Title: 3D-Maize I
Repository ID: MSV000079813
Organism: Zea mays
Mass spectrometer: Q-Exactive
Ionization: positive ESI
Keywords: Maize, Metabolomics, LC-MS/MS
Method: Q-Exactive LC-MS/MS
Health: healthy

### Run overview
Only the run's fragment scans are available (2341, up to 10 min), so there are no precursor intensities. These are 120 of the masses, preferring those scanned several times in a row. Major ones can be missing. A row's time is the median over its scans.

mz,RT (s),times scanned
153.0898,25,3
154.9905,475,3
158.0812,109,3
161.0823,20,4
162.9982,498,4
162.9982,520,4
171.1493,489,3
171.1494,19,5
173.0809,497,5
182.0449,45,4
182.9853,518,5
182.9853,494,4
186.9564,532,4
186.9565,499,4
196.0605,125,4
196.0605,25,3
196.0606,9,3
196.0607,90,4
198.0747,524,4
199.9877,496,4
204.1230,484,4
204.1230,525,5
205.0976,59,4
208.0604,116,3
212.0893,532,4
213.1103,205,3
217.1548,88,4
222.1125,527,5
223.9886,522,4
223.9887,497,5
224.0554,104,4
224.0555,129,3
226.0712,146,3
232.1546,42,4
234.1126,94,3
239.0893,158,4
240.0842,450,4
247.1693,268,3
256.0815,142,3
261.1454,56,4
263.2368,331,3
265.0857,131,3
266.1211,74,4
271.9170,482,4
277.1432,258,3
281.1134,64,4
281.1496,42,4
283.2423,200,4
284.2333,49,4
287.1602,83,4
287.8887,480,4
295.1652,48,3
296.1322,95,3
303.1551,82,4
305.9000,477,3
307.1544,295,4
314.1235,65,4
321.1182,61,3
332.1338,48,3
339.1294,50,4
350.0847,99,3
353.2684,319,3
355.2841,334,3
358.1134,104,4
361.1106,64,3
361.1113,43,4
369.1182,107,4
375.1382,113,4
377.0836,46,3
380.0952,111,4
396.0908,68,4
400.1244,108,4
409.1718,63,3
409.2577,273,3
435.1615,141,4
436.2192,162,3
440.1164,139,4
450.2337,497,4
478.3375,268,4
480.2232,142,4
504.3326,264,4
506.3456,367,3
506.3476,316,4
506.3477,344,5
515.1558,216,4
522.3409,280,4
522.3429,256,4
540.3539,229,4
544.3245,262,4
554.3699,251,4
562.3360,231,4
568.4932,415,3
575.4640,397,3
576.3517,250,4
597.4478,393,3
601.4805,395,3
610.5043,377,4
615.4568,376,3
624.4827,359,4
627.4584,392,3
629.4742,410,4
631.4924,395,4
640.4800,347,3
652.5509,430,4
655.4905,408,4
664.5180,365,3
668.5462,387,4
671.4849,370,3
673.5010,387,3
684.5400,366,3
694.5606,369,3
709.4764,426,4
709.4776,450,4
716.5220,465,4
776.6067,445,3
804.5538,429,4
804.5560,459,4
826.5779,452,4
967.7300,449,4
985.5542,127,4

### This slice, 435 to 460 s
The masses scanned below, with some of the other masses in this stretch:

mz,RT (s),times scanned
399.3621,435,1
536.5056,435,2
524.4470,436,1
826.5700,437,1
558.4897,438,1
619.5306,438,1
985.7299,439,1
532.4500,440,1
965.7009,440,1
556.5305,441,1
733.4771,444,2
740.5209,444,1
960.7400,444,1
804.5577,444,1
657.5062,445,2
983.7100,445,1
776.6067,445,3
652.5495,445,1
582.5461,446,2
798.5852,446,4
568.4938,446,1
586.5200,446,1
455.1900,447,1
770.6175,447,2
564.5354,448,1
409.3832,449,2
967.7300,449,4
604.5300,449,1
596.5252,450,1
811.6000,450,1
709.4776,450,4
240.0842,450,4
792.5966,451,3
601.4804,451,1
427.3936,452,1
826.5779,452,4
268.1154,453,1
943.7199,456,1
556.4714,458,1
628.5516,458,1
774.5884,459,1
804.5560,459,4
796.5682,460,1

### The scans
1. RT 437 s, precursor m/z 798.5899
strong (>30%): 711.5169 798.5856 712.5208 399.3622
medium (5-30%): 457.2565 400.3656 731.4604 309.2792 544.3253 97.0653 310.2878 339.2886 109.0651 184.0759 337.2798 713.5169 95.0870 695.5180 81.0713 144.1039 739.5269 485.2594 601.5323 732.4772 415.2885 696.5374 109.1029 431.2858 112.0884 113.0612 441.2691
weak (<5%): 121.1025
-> By mass alone: 109.0651 C7H9O+, 97.0653 C6H9O+. No confident formula. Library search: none.

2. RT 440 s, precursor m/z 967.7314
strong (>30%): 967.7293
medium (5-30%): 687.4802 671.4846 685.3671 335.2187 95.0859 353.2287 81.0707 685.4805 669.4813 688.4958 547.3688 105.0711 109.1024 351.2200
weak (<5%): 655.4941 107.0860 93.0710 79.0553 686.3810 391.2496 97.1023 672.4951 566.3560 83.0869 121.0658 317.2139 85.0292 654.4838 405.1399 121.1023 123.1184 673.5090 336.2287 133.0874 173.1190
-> By mass alone: 107.0860 C8H11+, 95.0859 C7H11+, 85.0292 C4H5O2+, 81.0707 C6H9+. No confident formula. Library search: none.

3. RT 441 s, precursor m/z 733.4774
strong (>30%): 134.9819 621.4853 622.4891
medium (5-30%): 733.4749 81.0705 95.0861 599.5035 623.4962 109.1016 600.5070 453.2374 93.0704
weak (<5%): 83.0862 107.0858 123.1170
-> [M+Na]+ of C40H71O8P; a weak lead is CCCCCC=CCC=CCCCCCCCC(=O)OCC(COP(=O)(O)OC)OC(=O)CCCCCCCC=CCC=CCCCCC or something close to it. (p = 0.61).
Peak assignments:
- 81.0705 = C6H9+
- 83.0862 = C6H11+
- 93.0704 = C7H9+
- 95.0861 = C7H11+
- 107.0858 = C8H11+
- 109.1016 = C8H13+
- 134.9819 = CH5NaO4P+
- 453.2374 = C22H39NaO6P+
- 733.4749 = C40H71NaO8P+ (precursor)

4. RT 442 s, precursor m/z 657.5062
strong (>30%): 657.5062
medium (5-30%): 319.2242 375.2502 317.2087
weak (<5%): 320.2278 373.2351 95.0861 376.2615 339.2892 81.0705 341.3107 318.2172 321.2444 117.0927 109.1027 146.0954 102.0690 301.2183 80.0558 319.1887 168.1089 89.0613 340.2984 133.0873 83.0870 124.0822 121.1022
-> Ion C39H70NaO6+, likely [M+Na]+ of C39H70O6; structure open. (p = 0.95). Likely class: Glycerolipids.
Peak assignments:
- 81.0705 = C6H9+
- 95.0861 = C7H11+
- 317.2087 = C18H30NaO3+
- 319.1887 = C17H28NaO4+
- 319.2242 = C18H32NaO3+
- 321.2444 = C20H33O3+
- 373.2351 = C21H34NaO4+
- 375.2502 = C21H36NaO4+
- 376.2615 = C23H36O4+•
- 657.5062 = C39H70NaO6+ (precursor)

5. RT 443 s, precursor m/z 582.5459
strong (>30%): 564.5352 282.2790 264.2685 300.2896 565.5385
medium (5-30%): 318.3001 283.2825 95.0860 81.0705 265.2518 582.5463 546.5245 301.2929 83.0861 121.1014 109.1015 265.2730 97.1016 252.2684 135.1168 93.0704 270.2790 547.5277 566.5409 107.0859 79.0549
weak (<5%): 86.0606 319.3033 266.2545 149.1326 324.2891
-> The ion is C36H72NO4+. (p = 1.00). Likely class: Sphingolipids.
Peak assignments:
- 79.0549 = C6H7+
- 81.0705 = C6H9+
- 83.0861 = C6H11+
- 86.0606 = C4H8NO+
- 93.0704 = C7H9+
- 95.0860 = C7H11+
- 97.1016 = C7H13+
- 107.0859 = C8H11+
- 109.1015 = C8H13+
- 135.1168 = C10H15+
- 149.1326 = C11H17+
- 252.2684 = C17H34N+
- 264.2685 = C18H34N+
- 270.2790 = C17H36NO+
- 282.2790 = C18H36NO+
- 300.2896 = C18H38NO2+
- 318.3001 = C18H40NO3+
- 324.2891 = C20H38NO2+
- 546.5245 = C36H68NO2+ (loss of 2 H2O)
- 564.5352 = C36H70NO3+ (loss of H2O)
- 582.5463 = C36H72NO4+ (precursor)

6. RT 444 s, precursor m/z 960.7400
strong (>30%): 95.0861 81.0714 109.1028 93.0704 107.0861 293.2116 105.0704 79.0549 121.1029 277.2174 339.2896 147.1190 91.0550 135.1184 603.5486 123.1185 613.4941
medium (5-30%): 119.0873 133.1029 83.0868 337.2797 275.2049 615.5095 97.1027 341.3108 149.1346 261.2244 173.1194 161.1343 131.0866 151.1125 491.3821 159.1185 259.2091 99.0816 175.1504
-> By mass alone: 151.1125 C10H15O+, 107.0861 C8H11+, 105.0704 C8H9+, 95.0861 C7H11+, 93.0704 C7H9+, 91.0550 C7H7+, 79.0549 C6H7+. Possible markers: 91.0550 (benzyl or tropylium). No confident formula. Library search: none.

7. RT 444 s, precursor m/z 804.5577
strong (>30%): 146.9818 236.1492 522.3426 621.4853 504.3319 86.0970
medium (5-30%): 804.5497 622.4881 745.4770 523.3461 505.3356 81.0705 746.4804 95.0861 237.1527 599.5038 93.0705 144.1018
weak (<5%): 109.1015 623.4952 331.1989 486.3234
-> By mass alone: 95.0861 C7H11+, 93.0705 C7H9+, 86.0970 C5H12N+, 81.0705 C6H9+. Possible markers: 86.0970 (leucine or isoleucine immonium). No confident formula. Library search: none.

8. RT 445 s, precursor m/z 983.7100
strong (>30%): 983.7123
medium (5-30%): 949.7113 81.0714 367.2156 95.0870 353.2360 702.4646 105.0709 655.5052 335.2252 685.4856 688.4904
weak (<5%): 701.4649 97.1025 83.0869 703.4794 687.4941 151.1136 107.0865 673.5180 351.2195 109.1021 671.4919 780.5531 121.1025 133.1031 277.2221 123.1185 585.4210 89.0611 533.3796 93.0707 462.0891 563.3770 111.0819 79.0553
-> By mass alone: 109.1021 C8H13+, 93.0707 C7H9+. No confident formula. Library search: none.

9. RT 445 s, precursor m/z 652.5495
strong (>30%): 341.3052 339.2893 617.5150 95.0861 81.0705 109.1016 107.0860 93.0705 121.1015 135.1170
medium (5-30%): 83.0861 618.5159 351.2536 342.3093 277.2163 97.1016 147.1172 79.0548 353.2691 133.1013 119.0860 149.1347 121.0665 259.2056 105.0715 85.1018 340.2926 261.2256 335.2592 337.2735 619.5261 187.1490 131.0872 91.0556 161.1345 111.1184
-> Elutes with scan 4, and the two masses fit one molecule, C39H70O6, as [M+Na]+ there and [M+NH4]+ here. So this ion is probably C39H74NO6+.
Peak assignments:
- 79.0548 = C6H7+
- 81.0705 = C6H9+
- 83.0861 = C6H11+
- 85.1018 = C6H13+
- 93.0705 = C7H9+
- 95.0861 = C7H11+
- 97.1016 = C7H13+
- 107.0860 = C8H11+
- 109.1016 = C8H13+
- 119.0860 = C9H11+
- 133.1013 = C10H13+
- 135.1170 = C10H15+
- 147.1172 = C11H15+
- 187.1490 = C14H19+
- 259.2056 = C18H27O+
- 277.2163 = C18H29O2+
- 335.2592 = C21H35O3+
- 337.2735 = C21H37O3+
- 339.2893 = C21H39O3+
- 341.3052 = C21H41O3+
- 351.2536 = C21H35O4+
- 353.2691 = C21H37O4+
- 617.5150 = C39H69O5+ (loss of H2O + NH3)

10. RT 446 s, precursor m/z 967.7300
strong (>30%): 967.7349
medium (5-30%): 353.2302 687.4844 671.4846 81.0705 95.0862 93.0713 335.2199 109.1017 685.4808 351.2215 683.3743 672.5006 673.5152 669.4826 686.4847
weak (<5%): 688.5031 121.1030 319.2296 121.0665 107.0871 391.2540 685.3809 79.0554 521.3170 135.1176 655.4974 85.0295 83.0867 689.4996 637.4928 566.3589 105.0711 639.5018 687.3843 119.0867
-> By mass alone: 135.1176 C10H15+, 109.1017 C8H13+, 95.0862 C7H11+, 81.0705 C6H9+. No confident formula. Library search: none.

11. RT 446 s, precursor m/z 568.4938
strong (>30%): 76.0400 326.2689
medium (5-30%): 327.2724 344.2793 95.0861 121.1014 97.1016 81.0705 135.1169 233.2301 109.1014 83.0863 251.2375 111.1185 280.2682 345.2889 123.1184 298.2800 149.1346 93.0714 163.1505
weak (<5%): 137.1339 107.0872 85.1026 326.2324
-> [M+H]+ of C34H65NO5; a weak lead is CC(C)CCCCCCCCCCCC(=O)OC(CCCCCCCCCCCC(C)C)CC(=O)NCC(=O)O or something close to it. (p = 0.53). Likely class: Carboxylic acids and derivatives.
Peak assignments:
- 76.0400 = C2H6NO2+
- 81.0705 = C6H9+
- 83.0863 = C6H11+
- 95.0861 = C7H11+
- 97.1016 = C7H13+
- 109.1014 = C8H13+
- 135.1169 = C10H15+
- 251.2375 = C17H31O+
- 326.2324 = C18H32NO4+
- 326.2689 = C19H36NO3+
- 344.2793 = C19H38NO4+

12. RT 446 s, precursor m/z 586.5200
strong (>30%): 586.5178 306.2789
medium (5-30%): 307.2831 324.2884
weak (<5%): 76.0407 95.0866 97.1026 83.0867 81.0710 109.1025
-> Ion C38H68NO3+, likely [M+H]+ of C38H67NO3; structure open. (p = 0.86). Likely class: Fatty Acyls. A better scan would help confirm this.
Candidates for C38H67NO3 [M+H]+, with the chance of each:
- CCCCCC=CCC=CCCCCCCCC(=O)NCCOC(=O)CCCCCCCC=CCC=CCCCCC (in silico), p=0.14
- CCCCCC=CCC=CCCCCCCCC(=O)N(CCO)C(=O)CCCCCCCC=CCC=CCCCCC, p=0.11
- something else, p=0.75
Peak assignments:
- 81.0710 = C6H9+
- 83.0867 = C6H11+
- 95.0866 = C7H11+
- 306.2789 = C20H36NO+
- 586.5178 = C38H68NO3+ (precursor)

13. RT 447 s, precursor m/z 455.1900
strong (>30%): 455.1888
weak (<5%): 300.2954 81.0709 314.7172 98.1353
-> Best ion formula, uncertain: C20H32NaO10+. This ion alone may not settle the call.

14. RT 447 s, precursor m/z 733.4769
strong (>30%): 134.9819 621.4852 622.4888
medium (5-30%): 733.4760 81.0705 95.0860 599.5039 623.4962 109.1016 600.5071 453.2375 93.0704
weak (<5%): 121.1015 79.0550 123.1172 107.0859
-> [M+Na]+ of C40H71O8P; a weak lead is CCCCCC=CCC=CCCCCCCCC(=O)OCC(COP(=O)(O)OC)OC(=O)CCCCCCCC=CCC=CCCCCC or something close to it. A better scan would help confirm this. (p = 0.57).
Peak assignments:
- 79.0550 = C6H7+
- 81.0705 = C6H9+
- 93.0704 = C7H9+
- 95.0860 = C7H11+
- 107.0859 = C8H11+
- 109.1016 = C8H13+
- 134.9819 = CH5NaO4P+
- 453.2375 = C22H39NaO6P+
- 733.4760 = C40H71NaO8P+ (precursor)

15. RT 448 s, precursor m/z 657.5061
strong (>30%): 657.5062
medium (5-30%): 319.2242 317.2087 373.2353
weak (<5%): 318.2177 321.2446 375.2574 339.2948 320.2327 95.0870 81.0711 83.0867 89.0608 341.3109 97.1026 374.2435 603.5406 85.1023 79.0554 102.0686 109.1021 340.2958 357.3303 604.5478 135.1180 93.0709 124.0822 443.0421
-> Ion C39H70NaO6+, likely [M+Na]+ of C39H70O6; structure open. (p = 0.94). Likely class: Glycerolipids.
Peak assignments:
- 83.0867 = C6H11+
- 85.1023 = C6H13+
- 93.0709 = C7H9+
- 109.1021 = C8H13+
- 135.1180 = C10H15+
- 317.2087 = C18H30NaO3+
- 319.2242 = C18H32NaO3+
- 373.2353 = C21H34NaO4+
- 657.5062 = C39H70NaO6+ (precursor)

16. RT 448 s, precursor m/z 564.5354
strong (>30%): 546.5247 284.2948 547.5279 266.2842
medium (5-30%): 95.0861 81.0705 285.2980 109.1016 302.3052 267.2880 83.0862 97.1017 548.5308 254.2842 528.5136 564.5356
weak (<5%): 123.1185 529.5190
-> The ion is C36H70NO3+. (p = 1.00). Likely class: Sphingolipids.
Peak assignments:
- 81.0705 = C6H9+
- 83.0862 = C6H11+
- 95.0861 = C7H11+
- 97.1017 = C7H13+
- 109.1016 = C8H13+
- 254.2842 = C17H36N+
- 266.2842 = C18H36N+
- 284.2948 = C18H38NO+
- 302.3052 = C18H40NO2+
- 528.5136 = C36H66NO+ (loss of 2 H2O)
- 546.5247 = C36H68NO2+ (loss of H2O)
- 564.5356 = C36H70NO3+ (precursor)

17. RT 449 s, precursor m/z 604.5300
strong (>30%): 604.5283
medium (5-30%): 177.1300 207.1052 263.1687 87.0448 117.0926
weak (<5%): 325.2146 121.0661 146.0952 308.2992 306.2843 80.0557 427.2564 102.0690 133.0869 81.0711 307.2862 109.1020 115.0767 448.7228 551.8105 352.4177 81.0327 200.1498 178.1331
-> The ion is C36H71NNaO4+. This ion alone may not settle the call.

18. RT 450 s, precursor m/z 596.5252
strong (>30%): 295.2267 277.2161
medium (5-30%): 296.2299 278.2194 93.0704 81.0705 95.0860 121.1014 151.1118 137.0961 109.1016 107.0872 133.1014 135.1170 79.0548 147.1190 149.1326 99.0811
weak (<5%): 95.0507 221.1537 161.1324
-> Tentative formulas, best first: C36H70NO5+ 0.77. The first would be C36H66O5 as [M+NH4]+. If C36H70NO5+: fragment formulas: 295.2267 C18H31O3+, 277.2161 C18H29O2+, 221.1537 C14H21O2+, 161.1324 C12H17+, 151.1118 C10H15O+, 149.1326 C11H17+, 137.0961 C9H13O+, 135.1170 C10H15+, 133.1014 C10H13+, 109.1016 C8H13+, 99.0811 C6H11O+, 95.0860 C7H11+, 93.0704 C7H9+, 81.0705 C6H9+, 79.0548 C6H7+. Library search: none.

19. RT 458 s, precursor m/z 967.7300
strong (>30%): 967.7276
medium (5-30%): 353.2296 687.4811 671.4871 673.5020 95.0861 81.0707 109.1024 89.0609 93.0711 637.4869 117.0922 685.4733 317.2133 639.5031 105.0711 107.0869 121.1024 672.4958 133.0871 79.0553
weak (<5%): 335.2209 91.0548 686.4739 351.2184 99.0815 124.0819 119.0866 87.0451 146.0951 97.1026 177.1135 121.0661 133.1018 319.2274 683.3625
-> By mass alone: 133.1018 C10H13+, 95.0861 C7H11+, 91.0548 C7H7+, 81.0707 C6H9+. Possible markers: 91.0548 (benzyl or tropylium). No confident formula. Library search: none.

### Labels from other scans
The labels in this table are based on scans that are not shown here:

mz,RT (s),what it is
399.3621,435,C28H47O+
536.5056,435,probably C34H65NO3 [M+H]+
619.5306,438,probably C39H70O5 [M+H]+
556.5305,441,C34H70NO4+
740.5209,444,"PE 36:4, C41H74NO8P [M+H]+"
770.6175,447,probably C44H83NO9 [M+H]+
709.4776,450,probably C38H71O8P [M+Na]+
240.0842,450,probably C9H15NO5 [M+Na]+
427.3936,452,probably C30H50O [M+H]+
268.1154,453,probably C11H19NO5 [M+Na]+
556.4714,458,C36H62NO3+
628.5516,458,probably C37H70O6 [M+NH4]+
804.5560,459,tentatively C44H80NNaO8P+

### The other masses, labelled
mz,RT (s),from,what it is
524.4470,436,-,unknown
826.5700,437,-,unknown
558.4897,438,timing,probably [M+Na]+ of the molecule that gives 536.5056 (C34H65NO3)
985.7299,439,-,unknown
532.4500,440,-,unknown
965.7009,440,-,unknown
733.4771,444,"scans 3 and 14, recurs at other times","tentatively CCCCCC=CCC=CCCCCCCCC(=O)OCC(COP(=O)(O)OC)OC(=O)CCCCCCCC=CCC=CCCCCC or an isomer, C40H71O8P [M+Na]+ (perhaps background, or a peak's tail)"
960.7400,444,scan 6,unknown
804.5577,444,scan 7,unknown
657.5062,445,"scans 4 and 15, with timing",probably [M+Na]+ of the molecule that gives 652.5495 (C39H70O6)
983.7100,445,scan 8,unknown
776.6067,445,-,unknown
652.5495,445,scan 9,probably C39H70O6 [M+NH4]+
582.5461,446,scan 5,C36H72NO4+
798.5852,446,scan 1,unknown
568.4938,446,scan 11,"tentatively CC(C)CCCCCCCCCCCC(=O)OC(CCCCCCCCCCCC(C)C)CC(=O)NCC(=O)O or an isomer, C34H65NO5 [M+H]+"
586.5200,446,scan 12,probably C38H67NO3 [M+H]+
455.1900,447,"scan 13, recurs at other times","tentatively C20H32NaO10+ (perhaps background, or a peak's tail)"
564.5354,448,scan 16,C36H70NO3+
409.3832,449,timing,probably [M+H-H2O]+ of the molecule that gives 427.3936 (C30H50O)
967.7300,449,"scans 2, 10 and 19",unknown
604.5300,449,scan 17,probably C36H71NNaO4+
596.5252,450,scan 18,unknown
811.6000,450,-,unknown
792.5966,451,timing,probably [M+Na]+ of the molecule that gives 770.6175 (C44H83NO9)
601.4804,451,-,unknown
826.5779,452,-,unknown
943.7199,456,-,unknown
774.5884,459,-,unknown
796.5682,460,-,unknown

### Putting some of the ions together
- At 435 s, 2 masses probably come from one molecule, C34H65NO3: 536.5056 [M+H]+ and 558.4897 [M+Na]+.
- At 445 s, 2 masses probably come from one molecule, C39H70O6: 652.5495 [M+NH4]+ and 657.5062 [M+Na]+.
- At 447 s, 2 masses probably come from one molecule, C44H83NO9: 770.6175 [M+H]+ and 792.5966 [M+Na]+.
- At 452 s, 2 masses probably come from one molecule, C30H50O: 427.3936 [M+H]+ and 409.3832 [M+H-H2O]+.